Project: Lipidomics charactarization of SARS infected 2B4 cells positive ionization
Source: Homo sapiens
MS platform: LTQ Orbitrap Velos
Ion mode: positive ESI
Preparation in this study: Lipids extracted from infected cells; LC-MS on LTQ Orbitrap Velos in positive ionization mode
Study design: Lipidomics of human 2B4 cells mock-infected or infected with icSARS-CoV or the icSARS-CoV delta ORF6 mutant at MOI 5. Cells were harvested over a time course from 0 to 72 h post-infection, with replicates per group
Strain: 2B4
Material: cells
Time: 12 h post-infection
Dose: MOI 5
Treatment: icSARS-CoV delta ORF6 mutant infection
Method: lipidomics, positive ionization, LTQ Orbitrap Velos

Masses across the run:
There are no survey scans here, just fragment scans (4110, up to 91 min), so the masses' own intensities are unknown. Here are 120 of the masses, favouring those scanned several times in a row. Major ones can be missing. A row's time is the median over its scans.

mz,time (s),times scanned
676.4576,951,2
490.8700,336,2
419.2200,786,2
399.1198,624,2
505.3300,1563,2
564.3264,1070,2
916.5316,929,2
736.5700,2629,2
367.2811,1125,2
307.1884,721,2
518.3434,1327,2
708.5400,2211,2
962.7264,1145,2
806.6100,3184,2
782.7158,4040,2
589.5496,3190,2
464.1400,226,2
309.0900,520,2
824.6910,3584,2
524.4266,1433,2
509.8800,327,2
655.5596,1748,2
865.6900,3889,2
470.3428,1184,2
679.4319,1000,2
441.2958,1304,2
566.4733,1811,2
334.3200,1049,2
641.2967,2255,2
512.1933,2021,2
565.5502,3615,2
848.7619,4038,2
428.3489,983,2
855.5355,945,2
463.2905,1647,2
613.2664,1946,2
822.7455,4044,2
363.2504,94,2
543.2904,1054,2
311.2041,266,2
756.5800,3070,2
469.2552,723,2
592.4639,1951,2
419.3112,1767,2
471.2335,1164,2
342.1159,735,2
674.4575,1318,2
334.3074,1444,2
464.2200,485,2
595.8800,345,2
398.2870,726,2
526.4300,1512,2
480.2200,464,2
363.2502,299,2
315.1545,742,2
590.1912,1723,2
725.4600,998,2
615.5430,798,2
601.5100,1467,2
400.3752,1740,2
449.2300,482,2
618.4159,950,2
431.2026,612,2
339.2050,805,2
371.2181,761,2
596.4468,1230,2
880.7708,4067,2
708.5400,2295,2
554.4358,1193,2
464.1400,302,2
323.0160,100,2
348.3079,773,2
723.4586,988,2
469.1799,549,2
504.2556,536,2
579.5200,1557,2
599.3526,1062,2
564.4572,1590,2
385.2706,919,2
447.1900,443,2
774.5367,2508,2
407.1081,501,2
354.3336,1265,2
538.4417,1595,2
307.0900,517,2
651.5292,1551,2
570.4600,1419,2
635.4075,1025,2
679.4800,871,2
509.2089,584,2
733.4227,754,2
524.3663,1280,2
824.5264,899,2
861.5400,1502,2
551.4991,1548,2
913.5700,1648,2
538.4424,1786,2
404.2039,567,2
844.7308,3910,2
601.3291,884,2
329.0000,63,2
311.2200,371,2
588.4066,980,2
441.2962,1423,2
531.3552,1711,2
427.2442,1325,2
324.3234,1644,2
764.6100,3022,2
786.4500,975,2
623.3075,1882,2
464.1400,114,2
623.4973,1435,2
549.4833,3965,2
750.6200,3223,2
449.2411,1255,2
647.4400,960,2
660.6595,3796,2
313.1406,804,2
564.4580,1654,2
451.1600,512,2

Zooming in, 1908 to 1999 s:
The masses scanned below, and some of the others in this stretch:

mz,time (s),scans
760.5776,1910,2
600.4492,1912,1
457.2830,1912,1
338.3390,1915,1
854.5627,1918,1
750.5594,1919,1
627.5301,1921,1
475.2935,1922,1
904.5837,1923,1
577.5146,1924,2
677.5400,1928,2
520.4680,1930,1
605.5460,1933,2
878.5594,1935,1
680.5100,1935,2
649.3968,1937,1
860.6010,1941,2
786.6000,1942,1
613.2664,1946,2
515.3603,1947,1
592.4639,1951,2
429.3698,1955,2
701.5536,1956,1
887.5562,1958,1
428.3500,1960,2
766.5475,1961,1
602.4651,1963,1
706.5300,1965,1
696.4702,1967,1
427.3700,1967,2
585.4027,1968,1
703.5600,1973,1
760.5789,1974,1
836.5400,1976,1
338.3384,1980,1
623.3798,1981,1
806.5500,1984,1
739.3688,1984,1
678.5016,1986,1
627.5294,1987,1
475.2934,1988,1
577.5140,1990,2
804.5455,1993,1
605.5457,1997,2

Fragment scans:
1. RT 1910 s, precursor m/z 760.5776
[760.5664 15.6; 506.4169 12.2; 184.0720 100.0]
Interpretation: C42H83NO8P+; most likely C42H82NO8P as [M+H]+. No structure assigned. Confidence 0.99.
Peak formulas, by exact mass: 506.4169 C31H56NO4+ | 184.0720 C5H15NO4P+

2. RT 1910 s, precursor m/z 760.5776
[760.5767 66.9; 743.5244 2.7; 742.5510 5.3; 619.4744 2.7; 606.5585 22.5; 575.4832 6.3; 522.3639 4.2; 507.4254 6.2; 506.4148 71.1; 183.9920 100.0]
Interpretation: Ion formula probably C42H83NO8P+. This scan alone may not settle the call.

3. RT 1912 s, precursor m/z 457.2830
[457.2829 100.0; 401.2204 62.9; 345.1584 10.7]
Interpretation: C28H42O3P+; most likely C28H41O3P as [M+H]+. No structure assigned. Confidence 0.71.
Peak formulas, by exact mass: 457.2829 C28H42O3P+ (precursor) | 401.2204 C24H34O3P+ (C4H8 lost) | 345.1584 C20H26O3P+ (C8H16 lost)
Structure candidates for C28H41O3P [M+H]+, most likely first: CC(C)(C)c1cc(C(C)(C)C)c2op(O)oc3c(C(C)(C)C)cc(C(C)(C)C)cc3c2c1: 0.27 | not listed: 0.73

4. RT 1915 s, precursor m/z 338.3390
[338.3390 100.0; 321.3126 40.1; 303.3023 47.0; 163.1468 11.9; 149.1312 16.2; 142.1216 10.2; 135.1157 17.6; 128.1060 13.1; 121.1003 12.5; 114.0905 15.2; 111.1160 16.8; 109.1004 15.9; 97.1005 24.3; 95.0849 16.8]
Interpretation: C22H44NO+; most likely C22H43NO as [M+H]+. No structure assigned. Confidence 0.97. Class: Fatty Acyls.
Peak formulas, by exact mass: 338.3390 C22H44NO+ (precursor) | 321.3126 C22H41O+ (NH3 lost) | 303.3023 C22H39+ (H2O + NH3 lost) | 163.1468 C12H19+ | 149.1312 C11H17+ | 142.1216 C8H16NO+ (C14H28 lost) | 135.1157 C10H15+ | 128.1060 C7H14NO+ | 121.1003 C9H13+ | 114.0905 C6H12NO+ | 111.1160 C8H15+ | 109.1004 C8H13+ | 97.1005 C7H13+ | 95.0849 C7H11+

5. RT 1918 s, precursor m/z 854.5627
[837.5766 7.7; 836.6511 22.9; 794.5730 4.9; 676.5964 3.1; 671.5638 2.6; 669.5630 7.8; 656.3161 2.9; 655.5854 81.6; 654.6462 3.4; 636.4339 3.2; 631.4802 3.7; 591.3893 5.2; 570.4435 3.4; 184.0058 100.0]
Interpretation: Tentatively the lipid PC 42:10 (C50H80NO8P, [M+H]+). This scan alone may not settle the call. Confidence 0.66.
Peak formulas, by exact mass: 591.3893 C38H56O3P+

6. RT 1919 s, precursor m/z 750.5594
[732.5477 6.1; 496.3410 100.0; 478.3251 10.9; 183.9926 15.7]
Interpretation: Ion formula probably C40H81NO9P+.

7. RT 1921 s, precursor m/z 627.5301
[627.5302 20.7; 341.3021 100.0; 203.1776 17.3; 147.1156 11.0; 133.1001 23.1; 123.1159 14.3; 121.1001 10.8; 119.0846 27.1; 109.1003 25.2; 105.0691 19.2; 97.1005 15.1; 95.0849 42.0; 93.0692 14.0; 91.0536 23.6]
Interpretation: C41H71O4+; most likely C41H72O5 as [M+H-H2O]+. No structure assigned. Confidence 0.95. Class: Glycerolipids.
Peak formulas, by exact mass: 627.5302 C41H71O4+ (precursor) | 341.3021 C21H41O3+ | 203.1776 C15H23+ | 147.1156 C11H15+ | 133.1001 C10H13+ | 123.1159 C9H15+ | 121.1001 C9H13+ | 119.0846 C9H11+ | 109.1003 C8H13+ | 105.0691 C8H9+ | 97.1005 C7H13+ | 95.0849 C7H11+ | 93.0692 C7H9+ | 91.0536 C7H7+

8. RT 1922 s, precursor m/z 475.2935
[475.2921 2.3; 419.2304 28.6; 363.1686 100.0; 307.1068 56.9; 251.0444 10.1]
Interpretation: C28H44O4P+; most likely C28H43O4P as [M+H]+. No structure assigned. Confidence 0.99.
Peak formulas, by exact mass: 475.2921 C28H44O4P+ (precursor) | 419.2304 C24H36O4P+ (C4H8 lost) | 363.1686 C20H28O4P+ (C8H16 lost) | 307.1068 C16H20O4P+ (C12H24 lost) | 251.0444 C12H12O4P+
Structure candidates for C28H43O4P [M+H]+, most likely first: bis(2,4-ditert-butylphenyl) hydrogen phosphate, CC(C)(C)c1ccc(OP(=O)(O)Oc2ccc(C(C)(C)C)cc2C(C)(C)C)c(C(C)(C)C)c1: 0.36 | not listed: 0.64

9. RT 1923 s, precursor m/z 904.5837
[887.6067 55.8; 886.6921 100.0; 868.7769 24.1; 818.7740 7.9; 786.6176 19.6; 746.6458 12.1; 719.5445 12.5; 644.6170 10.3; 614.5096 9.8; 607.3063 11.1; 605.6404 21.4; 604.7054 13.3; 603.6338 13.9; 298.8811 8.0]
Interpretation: Ion formula probably C47H87NO13P+. Much of the strong signal is not assigned to this ion.

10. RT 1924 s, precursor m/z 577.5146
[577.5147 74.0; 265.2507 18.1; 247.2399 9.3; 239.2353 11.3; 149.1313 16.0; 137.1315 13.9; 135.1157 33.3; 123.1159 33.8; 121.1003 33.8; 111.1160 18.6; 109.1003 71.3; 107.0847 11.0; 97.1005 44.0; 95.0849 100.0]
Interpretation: The ion is C37H69O4+. Confidence 1.00.
Peak formulas, by exact mass: 577.5147 C37H69O4+ (precursor) | 265.2507 C18H33O+ | 247.2399 C18H31+ | 239.2353 C16H31O+ | 149.1313 C11H17+ | 137.1315 C10H17+ | 135.1157 C10H15+ | 123.1159 C9H15+ | 121.1003 C9H13+ | 111.1160 C8H15+ | 109.1003 C8H13+ | 107.0847 C8H11+ | 97.1005 C7H13+ | 95.0849 C7H11+

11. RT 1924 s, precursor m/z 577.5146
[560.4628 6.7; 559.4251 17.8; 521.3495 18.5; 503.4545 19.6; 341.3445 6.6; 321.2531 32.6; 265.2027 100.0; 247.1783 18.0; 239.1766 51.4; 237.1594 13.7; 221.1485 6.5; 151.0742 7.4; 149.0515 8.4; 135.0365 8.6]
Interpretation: Ion formula probably C37H69O4+. This scan alone may not settle the call.

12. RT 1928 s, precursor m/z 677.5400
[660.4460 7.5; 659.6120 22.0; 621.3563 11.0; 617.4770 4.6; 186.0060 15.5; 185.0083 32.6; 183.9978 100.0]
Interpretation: Ion formula probably C43H74NaO4+. Another ion of the same compound would help confirm this. Much of the strong signal is not assigned to this ion.

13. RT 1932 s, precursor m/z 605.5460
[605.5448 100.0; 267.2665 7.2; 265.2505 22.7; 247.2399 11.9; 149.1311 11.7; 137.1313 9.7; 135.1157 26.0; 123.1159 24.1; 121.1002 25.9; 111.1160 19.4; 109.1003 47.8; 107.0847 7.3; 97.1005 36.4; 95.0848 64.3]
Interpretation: The ion is C39H73O4+. Confidence 1.00. Class: Glycerolipids.
Peak formulas, by exact mass: 605.5448 C39H73O4+ (precursor) | 267.2665 C18H35O+ | 265.2505 C18H33O+ | 247.2399 C18H31+ | 149.1311 C11H17+ | 137.1313 C10H17+ | 135.1157 C10H15+ | 123.1159 C9H15+ | 121.1002 C9H13+ | 111.1160 C8H15+ | 109.1003 C8H13+ | 107.0847 C8H11+ | 97.1005 C7H13+ | 95.0848 C7H11+

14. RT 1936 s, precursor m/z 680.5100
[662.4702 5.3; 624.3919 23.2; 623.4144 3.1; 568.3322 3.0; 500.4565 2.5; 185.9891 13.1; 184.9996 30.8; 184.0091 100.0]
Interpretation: Likely inorganic or metal-containing ion. This scan alone may not settle the call. Confidence 0.50.

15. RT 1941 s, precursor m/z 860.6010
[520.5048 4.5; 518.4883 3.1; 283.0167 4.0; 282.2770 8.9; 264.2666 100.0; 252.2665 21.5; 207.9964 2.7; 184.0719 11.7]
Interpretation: C46H86NO13+; most likely C46H85NO13 as [M+H]+. No structure assigned. Confidence 0.99.
Peak formulas, by exact mass: 520.5048 C34H66NO2+ | 282.2770 C18H36NO+ | 264.2666 C18H34N+ | 252.2665 C17H34N+

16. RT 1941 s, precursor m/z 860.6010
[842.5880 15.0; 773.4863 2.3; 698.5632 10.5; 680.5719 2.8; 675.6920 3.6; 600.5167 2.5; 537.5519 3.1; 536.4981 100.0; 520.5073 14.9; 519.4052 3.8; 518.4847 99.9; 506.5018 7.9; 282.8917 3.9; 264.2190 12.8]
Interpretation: Likely the lipid Hex2Cer 34:2;O2 (C46H85NO13, [M+H]+).

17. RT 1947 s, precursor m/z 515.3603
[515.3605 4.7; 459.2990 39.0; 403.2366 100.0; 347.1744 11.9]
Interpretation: Tentatively Irgafos 38, CCOP(Oc1c(C)cc(C(C)(C)C)cc1C(C)(C)C)Oc1c(C)cc(C(C)(C)C)cc1C(C)(C)C or a related isomer (C32H51O3P, [M+H]+). Confidence 0.52. Class: Benzene and substituted derivatives.
Peak formulas, by exact mass: 515.3605 C32H52O3P+ (precursor) | 459.2990 C28H44O3P+ (C4H8 lost) | 403.2366 C24H36O3P+ (C8H16 lost) | 347.1744 C20H28O3P+ (C12H24 lost)
Structure candidates for C32H51O3P [M+H]+, most likely first: Irgafos 38, CCOP(Oc1c(C)cc(C(C)(C)C)cc1C(C)(C)C)Oc1c(C)cc(C(C)(C)C)cc1C(C)(C)C: 0.21 | CCCCOP(Oc1ccc(C(C)(C)C)cc1C(C)(C)C)Oc1ccc(C(C)(C)C)cc1C(C)(C)C (in silico): 0.07 | tert-butyl bis(2,4-ditert-butylphenyl) phosphite, CC(C)(C)OP(Oc1ccc(C(C)(C)C)cc1C(C)(C)C)Oc1ccc(C(C)(C)C)cc1C(C)(C)C: 0.07 | not listed: 0.65

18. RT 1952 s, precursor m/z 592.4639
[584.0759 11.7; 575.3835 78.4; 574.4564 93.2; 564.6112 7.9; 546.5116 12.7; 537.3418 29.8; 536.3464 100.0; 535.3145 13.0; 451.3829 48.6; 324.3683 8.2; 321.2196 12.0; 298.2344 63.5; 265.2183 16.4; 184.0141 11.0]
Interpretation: The ion is C32H67NO6P+. This scan alone may not settle the call.

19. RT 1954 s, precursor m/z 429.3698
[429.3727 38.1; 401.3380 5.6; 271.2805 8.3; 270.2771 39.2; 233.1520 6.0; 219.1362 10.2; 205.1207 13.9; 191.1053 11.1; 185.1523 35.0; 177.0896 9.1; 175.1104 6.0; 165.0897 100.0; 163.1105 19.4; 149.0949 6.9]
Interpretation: The ion is C29H49O2+. Confidence 0.99.
Peak formulas, by exact mass: 429.3727 C29H49O2+ (precursor) | 401.3380 C27H45O2+ (C2H4 lost) | 233.1520 C15H21O2+ (C14H28 lost) | 219.1362 C14H19O2+ | 205.1207 C13H17O2+ | 191.1053 C12H15O2+ | 185.1523 C11H21O2+ | 177.0896 C11H13O2+ | 175.1104 C12H15O+ | 165.0897 C10H13O2+ | 163.1105 C11H15O+ | 149.0949 C10H13O+
Structure candidates, most likely first: Cc1c(C)c2c(c(C)c1O)C=CC(C)(CCCC(C)CCCC(C)CCCC(C)C)O2 as [M+H]+: 0.12 | Tocopherylquinone, CC1=C(C)C(=O)C(CCC(C)(O)CCCC(C)CCCC(C)CCCC(C)C)=C(C)C1=O as [M+H-H2O]+: 0.09 | Cc1c(C)c2c(c(C)c1O)CCC(C)(CCCC(C)CCCC(C)CCCC(C)(C)O)O2 as [M+H-H2O]+: 0.04 | 13-hydroxy-alpha-tocopherol, Cc1c(C)c2c(c(C)c1O)CCC(C)(CCCC(C)CCCC(C)CCCC(C)CO)O2 as [M+H-H2O]+: 0.03 | not listed: 0.72

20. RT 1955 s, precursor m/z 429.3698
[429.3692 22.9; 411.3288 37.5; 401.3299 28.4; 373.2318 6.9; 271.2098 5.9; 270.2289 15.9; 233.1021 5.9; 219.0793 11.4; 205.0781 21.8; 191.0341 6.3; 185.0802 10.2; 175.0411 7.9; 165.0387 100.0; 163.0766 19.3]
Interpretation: Ion formula probably C29H49O2+. This scan alone may not settle the call. Much of the strong signal is not assigned to this ion.

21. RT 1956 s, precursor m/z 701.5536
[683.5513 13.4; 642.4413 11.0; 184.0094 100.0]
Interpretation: Ion formula probably C39H78N2O6P+. This scan alone may not settle the call. Much of the strong signal is not assigned to this ion.

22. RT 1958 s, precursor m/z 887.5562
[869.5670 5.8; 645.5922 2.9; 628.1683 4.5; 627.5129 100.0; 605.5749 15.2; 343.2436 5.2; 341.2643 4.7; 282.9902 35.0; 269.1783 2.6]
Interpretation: C45H85NaO13P+; most likely C45H85O13P as [M+Na]+. No structure assigned. Confidence 0.88. Class: Glycerophospholipids. This scan alone may not settle the call.

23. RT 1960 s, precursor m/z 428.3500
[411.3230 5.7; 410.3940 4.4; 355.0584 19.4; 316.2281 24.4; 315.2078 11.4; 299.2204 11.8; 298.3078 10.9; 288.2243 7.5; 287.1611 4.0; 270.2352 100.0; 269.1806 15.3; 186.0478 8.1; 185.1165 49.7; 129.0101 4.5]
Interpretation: Ion formula probably C28H46NO2+. This scan alone may not settle the call.

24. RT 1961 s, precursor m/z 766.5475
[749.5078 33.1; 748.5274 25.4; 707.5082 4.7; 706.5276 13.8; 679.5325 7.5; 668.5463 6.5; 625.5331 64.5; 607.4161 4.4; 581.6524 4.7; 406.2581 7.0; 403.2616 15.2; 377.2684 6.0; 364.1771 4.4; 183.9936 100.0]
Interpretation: Precursor loses C2H4O2 to 706.5276, C2H8NO4P to 625.5331.

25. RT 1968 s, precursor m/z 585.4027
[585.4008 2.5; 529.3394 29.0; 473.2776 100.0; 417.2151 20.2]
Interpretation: Ion formula probably C36H58O4P+. Confidence 0.60.
Peak formulas, by exact mass: 585.4008 C36H58O4P+ (precursor) | 529.3394 C32H50O4P+ (C4H8 lost) | 473.2776 C28H42O4P+ (C8H16 lost) | 417.2151 C24H34O4P+ (C12H24 lost)

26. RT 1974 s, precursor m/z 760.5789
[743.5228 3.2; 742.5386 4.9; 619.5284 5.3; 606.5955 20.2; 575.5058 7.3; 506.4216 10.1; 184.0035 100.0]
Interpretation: Ion formula probably C42H83NO8P+. This scan alone may not settle the call.

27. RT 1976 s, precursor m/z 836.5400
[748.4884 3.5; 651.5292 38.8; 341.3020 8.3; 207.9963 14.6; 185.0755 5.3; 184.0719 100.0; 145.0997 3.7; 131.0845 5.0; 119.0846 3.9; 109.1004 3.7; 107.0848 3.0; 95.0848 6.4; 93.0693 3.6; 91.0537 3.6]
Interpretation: phosphatidylserine; PS 40:6; C46H78NO10P; [M+H]+. Only the total of carbons and double bonds is known.
Peak formulas, by exact mass: 341.3020 C21H41O3+ | 131.0845 C10H11+ | 95.0848 C7H11+

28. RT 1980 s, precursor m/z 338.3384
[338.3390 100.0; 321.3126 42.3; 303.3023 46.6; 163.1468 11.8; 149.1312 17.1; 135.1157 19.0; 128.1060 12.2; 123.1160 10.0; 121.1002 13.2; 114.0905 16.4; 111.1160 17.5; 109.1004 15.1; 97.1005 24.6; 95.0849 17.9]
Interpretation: C22H44NO+; most likely C22H43NO as [M+H]+. No structure assigned. Confidence 0.97.
Peak formulas, by exact mass: 338.3390 C22H44NO+ (precursor) | 321.3126 C22H41O+ (NH3 lost) | 303.3023 C22H39+ (H2O + NH3 lost) | 163.1468 C12H19+ | 149.1312 C11H17+ | 135.1157 C10H15+ | 128.1060 C7H14NO+ | 123.1160 C9H15+ | 121.1002 C9H13+ | 114.0905 C6H12NO+ | 111.1160 C8H15+ | 109.1004 C8H13+ | 97.1005 C7H13+ | 95.0849 C7H11+

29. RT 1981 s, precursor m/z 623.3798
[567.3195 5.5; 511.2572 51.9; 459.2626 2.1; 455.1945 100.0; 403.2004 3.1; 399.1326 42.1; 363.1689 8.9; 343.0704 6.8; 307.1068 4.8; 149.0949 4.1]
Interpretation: Formula candidates: C38H56O5P+, score 0.25.

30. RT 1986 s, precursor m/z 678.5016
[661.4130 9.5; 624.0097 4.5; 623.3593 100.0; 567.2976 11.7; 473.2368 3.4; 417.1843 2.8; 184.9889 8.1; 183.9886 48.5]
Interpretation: The ion is C36H73NO8P+. This scan alone may not settle the call. Much of the strong signal is not assigned to this ion.

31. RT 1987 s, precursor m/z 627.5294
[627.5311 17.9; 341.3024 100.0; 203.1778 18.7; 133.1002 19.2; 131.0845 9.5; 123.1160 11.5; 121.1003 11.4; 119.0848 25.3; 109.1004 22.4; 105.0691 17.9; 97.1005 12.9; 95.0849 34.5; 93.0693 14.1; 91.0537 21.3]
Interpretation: C41H71O4+; most likely C41H72O5 as [M+H-H2O]+. No structure assigned. Confidence 0.95.
Peak formulas, by exact mass: 627.5311 C41H71O4+ (precursor) | 341.3024 C21H41O3+ | 203.1778 C15H23+ | 133.1002 C10H13+ | 131.0845 C10H11+ | 123.1160 C9H15+ | 121.1003 C9H13+ | 119.0848 C9H11+ | 109.1004 C8H13+ | 105.0691 C8H9+ | 97.1005 C7H13+ | 95.0849 C7H11+ | 93.0693 C7H9+ | 91.0537 C7H7+

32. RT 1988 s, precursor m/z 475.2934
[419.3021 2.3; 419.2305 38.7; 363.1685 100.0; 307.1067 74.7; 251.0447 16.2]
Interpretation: C28H44O4P+; most likely C28H43O4P as [M+H]+. No structure assigned. Confidence 0.99.
Peak formulas, by exact mass: 419.2305 C24H36O4P+ (C4H8 lost) | 363.1685 C20H28O4P+ (C8H16 lost) | 307.1067 C16H20O4P+ (C12H24 lost) | 251.0447 C12H12O4P+
Structure candidates for C28H43O4P [M+H]+, most likely first: bis(2,4-ditert-butylphenyl) hydrogen phosphate, CC(C)(C)c1ccc(OP(=O)(O)Oc2ccc(C(C)(C)C)cc2C(C)(C)C)c(C(C)(C)C)c1: 0.36 | not listed: 0.64

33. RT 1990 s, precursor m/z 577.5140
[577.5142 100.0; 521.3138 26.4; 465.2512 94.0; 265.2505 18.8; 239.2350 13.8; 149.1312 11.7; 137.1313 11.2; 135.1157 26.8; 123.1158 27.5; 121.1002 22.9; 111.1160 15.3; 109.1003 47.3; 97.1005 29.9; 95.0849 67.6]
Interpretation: The ion is C37H69O4+. Confidence 1.00. Class: Glycerolipids.
Peak formulas, by exact mass: 577.5142 C37H69O4+ (precursor) | 265.2505 C18H33O+ | 239.2350 C16H31O+ | 149.1312 C11H17+ | 137.1313 C10H17+ | 135.1157 C10H15+ | 123.1158 C9H15+ | 121.1002 C9H13+ | 111.1160 C8H15+ | 109.1003 C8H13+ | 97.1005 C7H13+ | 95.0849 C7H11+

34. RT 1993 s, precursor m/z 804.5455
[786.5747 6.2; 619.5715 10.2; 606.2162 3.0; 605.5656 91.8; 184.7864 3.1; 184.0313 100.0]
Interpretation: Ion formula probably C46H79NO8P+. This scan alone may not settle the call.

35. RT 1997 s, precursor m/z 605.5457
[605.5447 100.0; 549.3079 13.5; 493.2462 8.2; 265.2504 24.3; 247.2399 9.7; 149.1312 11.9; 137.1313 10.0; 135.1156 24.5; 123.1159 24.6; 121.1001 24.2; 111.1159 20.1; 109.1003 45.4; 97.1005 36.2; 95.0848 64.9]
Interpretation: The ion is C39H73O4+. Confidence 1.00. Class: Glycerolipids.
Peak formulas, by exact mass: 605.5447 C39H73O4+ (precursor) | 265.2504 C18H33O+ | 247.2399 C18H31+ | 149.1312 C11H17+ | 137.1313 C10H17+ | 135.1156 C10H15+ | 123.1159 C9H15+ | 121.1001 C9H13+ | 111.1159 C8H15+ | 109.1003 C8H13+ | 97.1005 C7H13+ | 95.0848 C7H11+

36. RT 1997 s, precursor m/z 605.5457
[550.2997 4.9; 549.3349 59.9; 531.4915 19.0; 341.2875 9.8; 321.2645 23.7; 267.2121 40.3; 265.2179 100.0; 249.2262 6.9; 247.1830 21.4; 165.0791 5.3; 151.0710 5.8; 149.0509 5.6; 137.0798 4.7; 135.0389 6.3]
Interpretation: The ion is C39H73O4+. This scan alone may not settle the call.

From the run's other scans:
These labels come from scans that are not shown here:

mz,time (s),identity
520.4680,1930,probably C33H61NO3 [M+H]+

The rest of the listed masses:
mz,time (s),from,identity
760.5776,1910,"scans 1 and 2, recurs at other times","probably C42H82NO8P [M+H]+ (perhaps background, or a peak's tail)"
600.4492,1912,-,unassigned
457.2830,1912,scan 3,probably C28H41O3P [M+H]+
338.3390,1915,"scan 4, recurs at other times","probably C22H43NO [M+H]+ (perhaps background, or a peak's tail)"
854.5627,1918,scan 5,"tentatively PC 42:10, C50H80NO8P [M+H]+"
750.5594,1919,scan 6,tentatively C40H81NO9P+
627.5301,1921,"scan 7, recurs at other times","probably C41H72O5 [M+H-H2O]+ (perhaps background, or a peak's tail)"
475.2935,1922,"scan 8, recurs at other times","probably C28H43O4P [M+H]+ (perhaps background, or a peak's tail)"
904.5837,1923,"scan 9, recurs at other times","tentatively C47H87NO13P+ (the spectrum may be mixed) (perhaps background, or a peak's tail)"
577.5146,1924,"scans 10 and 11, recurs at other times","C37H69O4+ (perhaps background, or a peak's tail)"
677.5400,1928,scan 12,tentatively C43H74NaO4+ (the spectrum may be mixed)
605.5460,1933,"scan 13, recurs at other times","C39H73O4+ (perhaps background, or a peak's tail)"
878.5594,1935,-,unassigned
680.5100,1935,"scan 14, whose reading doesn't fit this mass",unassigned
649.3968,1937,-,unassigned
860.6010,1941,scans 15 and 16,"likely Hex2Cer 34:2;O2, C46H85NO13 [M+H]+"
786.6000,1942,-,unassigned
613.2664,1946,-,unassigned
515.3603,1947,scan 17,"tentatively Irgafos 38 or an isomer, C32H51O3P [M+H]+, usually a lab contaminant"
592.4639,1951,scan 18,probably C32H67NO6P+
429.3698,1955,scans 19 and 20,C29H49O2+
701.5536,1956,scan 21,tentatively C39H78N2O6P+ (the spectrum may be mixed)
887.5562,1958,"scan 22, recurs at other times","probably C45H85O13P [M+Na]+ (perhaps background, or a peak's tail)"
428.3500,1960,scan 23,tentatively C28H46NO2+
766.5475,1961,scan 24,unassigned
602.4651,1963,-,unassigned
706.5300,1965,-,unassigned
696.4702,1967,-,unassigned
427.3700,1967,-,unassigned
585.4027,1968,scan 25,tentatively C36H58O4P+
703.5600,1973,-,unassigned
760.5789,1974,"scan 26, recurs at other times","tentatively C42H83NO8P+ (perhaps background, or a peak's tail)"
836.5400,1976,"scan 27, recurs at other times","PS 40:6, C46H78NO10P [M+H]+ (perhaps background, or a peak's tail)"
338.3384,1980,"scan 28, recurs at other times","probably C22H43NO [M+H]+ (perhaps background, or a peak's tail)"
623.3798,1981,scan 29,unassigned
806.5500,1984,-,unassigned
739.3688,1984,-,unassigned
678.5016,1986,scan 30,probably C36H73NO8P+ (the spectrum may be mixed)
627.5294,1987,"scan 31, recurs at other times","probably C41H72O5 [M+H-H2O]+ (perhaps background, or a peak's tail)"
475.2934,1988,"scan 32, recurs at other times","probably C28H43O4P [M+H]+ (perhaps background, or a peak's tail)"
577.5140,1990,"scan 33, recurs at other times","C37H69O4+ (perhaps background, or a peak's tail)"
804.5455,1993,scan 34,tentatively C46H79NO8P+
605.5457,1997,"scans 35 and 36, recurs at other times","C39H73O4+ (perhaps background, or a peak's tail)"